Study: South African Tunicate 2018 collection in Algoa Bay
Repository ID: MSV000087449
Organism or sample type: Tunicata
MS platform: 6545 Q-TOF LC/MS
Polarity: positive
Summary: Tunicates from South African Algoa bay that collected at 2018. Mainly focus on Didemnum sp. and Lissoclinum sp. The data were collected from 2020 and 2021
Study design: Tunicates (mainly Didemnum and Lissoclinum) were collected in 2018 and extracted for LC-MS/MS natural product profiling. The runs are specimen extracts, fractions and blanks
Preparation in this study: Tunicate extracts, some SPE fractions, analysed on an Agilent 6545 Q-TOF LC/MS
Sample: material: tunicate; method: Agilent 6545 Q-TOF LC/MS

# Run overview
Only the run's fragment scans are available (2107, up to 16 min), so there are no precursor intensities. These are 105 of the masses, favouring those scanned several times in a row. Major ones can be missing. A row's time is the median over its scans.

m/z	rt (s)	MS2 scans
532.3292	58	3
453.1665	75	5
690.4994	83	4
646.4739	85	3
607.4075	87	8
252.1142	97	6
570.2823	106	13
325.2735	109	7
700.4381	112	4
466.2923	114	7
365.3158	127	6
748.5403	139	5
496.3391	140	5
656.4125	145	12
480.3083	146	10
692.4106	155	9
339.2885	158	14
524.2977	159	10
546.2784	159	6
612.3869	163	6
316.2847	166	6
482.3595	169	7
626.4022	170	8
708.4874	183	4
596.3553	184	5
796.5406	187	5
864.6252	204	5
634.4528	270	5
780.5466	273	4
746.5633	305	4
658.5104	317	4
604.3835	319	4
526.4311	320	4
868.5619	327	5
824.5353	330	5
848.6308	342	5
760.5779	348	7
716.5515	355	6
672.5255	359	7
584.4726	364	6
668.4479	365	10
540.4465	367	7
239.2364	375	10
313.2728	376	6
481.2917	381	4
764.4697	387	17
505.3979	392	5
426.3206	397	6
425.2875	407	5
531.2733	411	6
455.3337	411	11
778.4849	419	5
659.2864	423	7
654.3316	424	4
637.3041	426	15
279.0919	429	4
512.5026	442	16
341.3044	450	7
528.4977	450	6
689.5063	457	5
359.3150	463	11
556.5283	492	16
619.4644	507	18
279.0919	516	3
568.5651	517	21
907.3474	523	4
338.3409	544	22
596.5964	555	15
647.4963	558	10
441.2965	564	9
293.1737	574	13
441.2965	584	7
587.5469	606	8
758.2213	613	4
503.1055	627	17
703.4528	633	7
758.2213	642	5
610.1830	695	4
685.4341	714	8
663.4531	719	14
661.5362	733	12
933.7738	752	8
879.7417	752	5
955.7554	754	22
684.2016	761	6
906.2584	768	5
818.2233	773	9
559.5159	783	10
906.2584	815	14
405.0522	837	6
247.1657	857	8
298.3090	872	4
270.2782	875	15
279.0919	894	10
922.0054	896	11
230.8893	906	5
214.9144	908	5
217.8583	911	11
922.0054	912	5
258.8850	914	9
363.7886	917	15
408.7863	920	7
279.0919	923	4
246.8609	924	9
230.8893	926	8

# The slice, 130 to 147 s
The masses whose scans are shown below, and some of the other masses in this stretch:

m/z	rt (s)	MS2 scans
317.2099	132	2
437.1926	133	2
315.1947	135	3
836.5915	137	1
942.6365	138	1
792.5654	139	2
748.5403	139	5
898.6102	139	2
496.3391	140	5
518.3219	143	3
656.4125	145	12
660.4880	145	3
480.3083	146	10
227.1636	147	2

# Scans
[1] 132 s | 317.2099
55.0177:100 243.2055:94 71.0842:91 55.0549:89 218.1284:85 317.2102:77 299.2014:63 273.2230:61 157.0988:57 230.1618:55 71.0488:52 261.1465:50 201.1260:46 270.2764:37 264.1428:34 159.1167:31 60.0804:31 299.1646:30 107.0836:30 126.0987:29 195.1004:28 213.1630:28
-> Ion formula C20H29O3+; adduct and structure open. A better scan would help confirm this.

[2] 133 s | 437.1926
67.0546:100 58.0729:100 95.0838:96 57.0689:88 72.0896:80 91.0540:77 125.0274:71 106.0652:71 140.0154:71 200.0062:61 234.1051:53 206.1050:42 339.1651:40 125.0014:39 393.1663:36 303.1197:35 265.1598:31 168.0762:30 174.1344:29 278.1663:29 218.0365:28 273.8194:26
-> Low-mass fragments fit 174.1344 C6H16N5O+, 168.0762 C7H10N3O2+, 106.0652 C7H8N+, 91.0540 C7H7+, 67.0546 C5H7+.

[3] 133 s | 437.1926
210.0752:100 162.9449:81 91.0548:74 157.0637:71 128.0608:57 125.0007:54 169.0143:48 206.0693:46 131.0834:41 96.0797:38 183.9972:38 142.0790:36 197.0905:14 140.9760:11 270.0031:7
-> Tentative composition C24H30NaO6+. A better scan would help confirm this.

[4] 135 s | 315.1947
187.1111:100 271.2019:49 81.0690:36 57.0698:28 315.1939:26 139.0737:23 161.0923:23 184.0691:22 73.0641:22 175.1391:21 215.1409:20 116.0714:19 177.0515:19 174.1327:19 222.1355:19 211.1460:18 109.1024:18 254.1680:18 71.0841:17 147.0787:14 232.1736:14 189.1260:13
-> Tentative composition C20H27O3+.

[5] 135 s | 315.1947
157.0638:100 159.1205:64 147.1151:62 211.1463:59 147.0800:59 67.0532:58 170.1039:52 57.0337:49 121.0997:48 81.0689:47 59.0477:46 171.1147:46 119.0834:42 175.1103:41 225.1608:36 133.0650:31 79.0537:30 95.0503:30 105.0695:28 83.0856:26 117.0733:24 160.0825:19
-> Ion formula C20H27O3+; adduct and structure open.

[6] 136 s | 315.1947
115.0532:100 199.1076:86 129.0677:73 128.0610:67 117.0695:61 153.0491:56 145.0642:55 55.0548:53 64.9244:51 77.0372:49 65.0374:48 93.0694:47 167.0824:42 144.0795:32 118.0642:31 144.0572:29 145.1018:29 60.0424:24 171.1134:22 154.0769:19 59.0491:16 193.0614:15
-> Ion formula C20H27O3+; adduct and structure open. A better scan would help confirm this.

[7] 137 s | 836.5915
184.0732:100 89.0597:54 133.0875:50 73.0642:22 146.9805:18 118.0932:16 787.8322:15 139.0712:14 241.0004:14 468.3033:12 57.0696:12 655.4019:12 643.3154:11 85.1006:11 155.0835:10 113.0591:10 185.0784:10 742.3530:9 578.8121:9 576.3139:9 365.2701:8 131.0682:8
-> Low-mass fragments fit 89.0597 C4H9O2+, 85.1006 C6H13+, 57.0696 C4H9+.

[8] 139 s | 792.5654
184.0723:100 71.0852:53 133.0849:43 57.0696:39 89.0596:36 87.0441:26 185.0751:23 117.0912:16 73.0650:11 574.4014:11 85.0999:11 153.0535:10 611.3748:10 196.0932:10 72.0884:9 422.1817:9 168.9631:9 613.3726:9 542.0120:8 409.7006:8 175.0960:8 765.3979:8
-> Low-mass fragments fit 117.0912 C6H13O2+, 89.0596 C4H9O2+, 87.0441 C4H7O2+, 73.0650 C4H9O+, 71.0852 C5H11+, 57.0696 C4H9+.

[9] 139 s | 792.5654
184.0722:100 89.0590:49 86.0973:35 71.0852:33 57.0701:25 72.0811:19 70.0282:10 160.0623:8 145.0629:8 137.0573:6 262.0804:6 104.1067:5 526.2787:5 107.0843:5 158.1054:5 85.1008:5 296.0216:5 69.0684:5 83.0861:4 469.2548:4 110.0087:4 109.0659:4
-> Low-mass fragments fit 104.1067 C5H14NO+, 89.0590 C4H9O2+, 86.0973 C5H12N+, 85.1008 C6H13+, 72.0811 C4H10N+, 71.0852 C5H11+, 70.0282 C3H4NO+, 57.0701 C4H9+.

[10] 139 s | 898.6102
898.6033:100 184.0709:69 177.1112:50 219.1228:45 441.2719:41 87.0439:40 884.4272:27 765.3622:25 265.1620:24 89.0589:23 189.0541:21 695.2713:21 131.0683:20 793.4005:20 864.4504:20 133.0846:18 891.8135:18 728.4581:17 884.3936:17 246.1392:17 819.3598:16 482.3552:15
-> Low-mass fragments fit 89.0589 C4H9O2+, 87.0439 C4H7O2+.

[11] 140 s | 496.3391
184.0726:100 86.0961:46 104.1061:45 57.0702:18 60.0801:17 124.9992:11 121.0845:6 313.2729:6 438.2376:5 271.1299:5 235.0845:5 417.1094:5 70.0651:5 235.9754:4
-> Lipid: LPC 16:0 (C24H50NO7P, [M+H]+).
Peak formulas, by exact mass:
57.0702 = C4H9+
60.0801 = C3H10N+
70.0651 = C4H8N+
86.0961 = C5H12N+
104.1061 = C5H14NO+
124.9992 = C2H6O4P+
271.1299 = C10H24O6P+
313.2729 = C19H37O3+

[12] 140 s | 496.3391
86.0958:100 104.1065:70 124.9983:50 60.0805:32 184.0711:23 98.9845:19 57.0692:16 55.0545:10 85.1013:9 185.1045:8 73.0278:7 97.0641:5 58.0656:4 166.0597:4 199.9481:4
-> Ion formula C24H51NO7P+; adduct and structure open. Confidence 1.00. Class: Glycerophospholipids.
Peak formulas, by exact mass:
55.0545 = C4H7+
57.0692 = C4H9+
58.0656 = C3H8N+
60.0805 = C3H10N+
73.0278 = C3H5O2+
85.1013 = C6H13+
86.0958 = C5H12N+
97.0641 = C6H9O+
98.9845 = H4O4P+
104.1065 = C5H14NO+

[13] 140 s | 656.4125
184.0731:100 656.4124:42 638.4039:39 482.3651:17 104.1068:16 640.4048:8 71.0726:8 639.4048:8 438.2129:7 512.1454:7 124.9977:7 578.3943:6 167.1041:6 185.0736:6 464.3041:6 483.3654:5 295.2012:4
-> Tentative composition C31H63NO11P+. A better scan would help confirm this. Confidence 0.88.
Candidates for C31H63NO11P [M]+, with the chance of each:
12% CCCCCCCCCCCCCCCC(=O)OC(COC1OC(CC)C(O)C(O)C1O)COP(=O)(O)OCC[N+](C)(C)C
88% something else
Peak formulas, by exact mass:
104.1068 = C5H14NO+
483.3654 = C28H51O6+
638.4039 = C31H61NO10P+ loss of H2O
656.4124 = C31H63NO11P+ precursor

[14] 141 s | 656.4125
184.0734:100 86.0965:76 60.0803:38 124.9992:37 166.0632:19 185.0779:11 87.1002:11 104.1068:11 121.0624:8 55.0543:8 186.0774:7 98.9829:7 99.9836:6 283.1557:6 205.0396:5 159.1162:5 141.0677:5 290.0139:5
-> Tentative composition C31H63NO11P+. Confidence 0.61.
Peak formulas, by exact mass:
55.0543 = C4H7+
60.0803 = C3H10N+
86.0965 = C5H12N+
104.1068 = C5H14NO+
124.9992 = C2H6O4P+
141.0677 = C4H14O3P+
159.1162 = C12H15+
166.0632 = C5H13NO3P+

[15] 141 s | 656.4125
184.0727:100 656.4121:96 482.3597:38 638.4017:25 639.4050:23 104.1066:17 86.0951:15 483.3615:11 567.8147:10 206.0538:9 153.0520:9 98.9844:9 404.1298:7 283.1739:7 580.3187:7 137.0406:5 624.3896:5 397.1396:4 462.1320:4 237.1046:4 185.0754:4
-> Tentative composition C31H63NO11P+. Confidence 0.89.
Candidates for C31H63NO11P [M]+, with the chance of each:
15% CCCCCCCCCCCCCCCC(=O)OC(COC1OC(CC)C(O)C(O)C1O)COP(=O)(O)OCC[N+](C)(C)C
85% something else
Peak formulas, by exact mass:
98.9844 = H4O4P+
104.1066 = C5H14NO+
283.1739 = C12H27O7+
404.1298 = C13H27NO11P+
482.3597 = C24H53NO6P+
624.3896 = C30H59NO10P+ loss of CH4O
638.4017 = C31H61NO10P+ loss of H2O
656.4121 = C31H63NO11P+ precursor

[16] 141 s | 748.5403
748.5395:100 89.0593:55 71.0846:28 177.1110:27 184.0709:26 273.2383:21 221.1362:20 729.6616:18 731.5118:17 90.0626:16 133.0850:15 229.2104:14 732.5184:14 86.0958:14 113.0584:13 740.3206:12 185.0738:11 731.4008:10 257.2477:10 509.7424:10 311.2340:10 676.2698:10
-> Mass differences fit NH3 to 731.5118. Low-mass fragments fit 89.0593 C4H9O2+, 86.0958 C5H12N+, 71.0846 C5H11+.

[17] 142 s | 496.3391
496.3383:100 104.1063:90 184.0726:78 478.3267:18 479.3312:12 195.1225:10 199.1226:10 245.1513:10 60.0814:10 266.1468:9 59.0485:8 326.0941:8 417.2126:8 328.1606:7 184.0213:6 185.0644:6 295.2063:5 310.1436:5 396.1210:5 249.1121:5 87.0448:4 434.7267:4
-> lysophosphatidylcholine; LPC 16:0; C24H50NO7P; [M+H]+.
Peak formulas, by exact mass:
59.0485 = C3H7O+
60.0814 = C3H10N+
87.0448 = C4H7O2+
104.1063 = C5H14NO+
249.1121 = C14H17O4+
478.3267 = C24H49NO6P+ loss of H2O
496.3383 = C24H51NO7P+ precursor

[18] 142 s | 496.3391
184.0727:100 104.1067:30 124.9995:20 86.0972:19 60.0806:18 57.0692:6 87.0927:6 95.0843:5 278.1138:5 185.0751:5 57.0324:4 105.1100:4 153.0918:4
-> LPC 16:0, C24H50NO7P, [M+H]+; lysophosphatidylcholine by its class-specific fragments.
Peak formulas, by exact mass:
57.0692 = C4H9+
60.0806 = C3H10N+
86.0972 = C5H12N+
104.1067 = C5H14NO+
124.9995 = C2H6O4P+
153.0918 = C9H13O2+

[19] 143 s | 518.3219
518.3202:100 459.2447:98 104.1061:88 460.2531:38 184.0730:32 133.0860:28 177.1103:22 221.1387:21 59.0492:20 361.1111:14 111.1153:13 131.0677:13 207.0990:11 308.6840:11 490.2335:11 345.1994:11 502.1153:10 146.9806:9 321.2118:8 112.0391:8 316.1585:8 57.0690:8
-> Comes out with scan 11, and the two masses fit one molecule, C24H50NO7P, as [M+H]+ there and [M+Na]+ here. So this ion is probably C24H50NNaO7P+.
Peak formulas, by exact mass:
57.0690 = C4H9+
59.0492 = C3H7O+
104.1061 = C5H14NO+
112.0391 = C5H6NO2+
518.3202 = C24H50NNaO7P+ precursor

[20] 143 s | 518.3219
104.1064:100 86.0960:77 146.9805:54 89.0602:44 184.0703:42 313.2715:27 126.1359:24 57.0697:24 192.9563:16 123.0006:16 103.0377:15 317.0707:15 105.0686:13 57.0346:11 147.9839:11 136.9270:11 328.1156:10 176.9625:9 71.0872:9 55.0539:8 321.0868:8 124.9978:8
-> Comes out with scan 11, and the two masses fit one molecule, C24H50NO7P, as [M+H]+ there and [M+Na]+ here. Probably LPC 16:0, C24H50NO7P, as [M+Na]+. Confidence 0.90.
Peak formulas, by exact mass:
55.0539 = C4H7+
57.0697 = C4H9+
86.0960 = C5H12N+
104.1064 = C5H14NO+

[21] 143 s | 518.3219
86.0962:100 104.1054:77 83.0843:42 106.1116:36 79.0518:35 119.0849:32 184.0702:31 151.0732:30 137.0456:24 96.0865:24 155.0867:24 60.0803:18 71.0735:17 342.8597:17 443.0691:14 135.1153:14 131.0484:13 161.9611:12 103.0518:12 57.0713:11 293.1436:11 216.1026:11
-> Elutes with scan 11, and together they fit one molecule, C24H50NO7P, as [M+H]+ there and [M+Na]+ here. Probably LPC 16:0, C24H50NO7P, as [M+Na]+. Confidence 0.90.
Peak formulas, by exact mass:
60.0803 = C3H10N+
86.0962 = C5H12N+
119.0849 = C9H11+
131.0484 = C9H7O+
151.0732 = C7H12NaO2+
216.1026 = C13H14NO2+

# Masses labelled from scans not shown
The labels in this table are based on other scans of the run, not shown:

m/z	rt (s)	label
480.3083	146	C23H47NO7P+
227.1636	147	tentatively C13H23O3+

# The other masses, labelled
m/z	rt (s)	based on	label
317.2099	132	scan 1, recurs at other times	probably C20H29O3+ (perhaps background, or a peak's tail)
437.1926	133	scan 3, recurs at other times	tentatively C24H30NaO6+ (perhaps background, or a peak's tail)
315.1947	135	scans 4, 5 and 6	tentatively C20H27O3+
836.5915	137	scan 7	unknown
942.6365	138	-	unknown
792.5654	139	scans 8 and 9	unknown
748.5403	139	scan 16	unknown
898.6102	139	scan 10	unknown
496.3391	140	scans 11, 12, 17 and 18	LPC 16:0, C24H50NO7P [M+H]+
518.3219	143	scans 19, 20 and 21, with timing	probably [M+Na]+ of the molecule that gives 496.3391 (LPC 16:0)
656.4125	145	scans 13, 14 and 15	tentatively C31H63NO11P+
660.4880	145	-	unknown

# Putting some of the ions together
- At 140 s, 2 masses probably come from one molecule, LPC 16:0 (C24H50NO7P): 496.3391 [M+H]+ and 518.3219 [M+Na]+.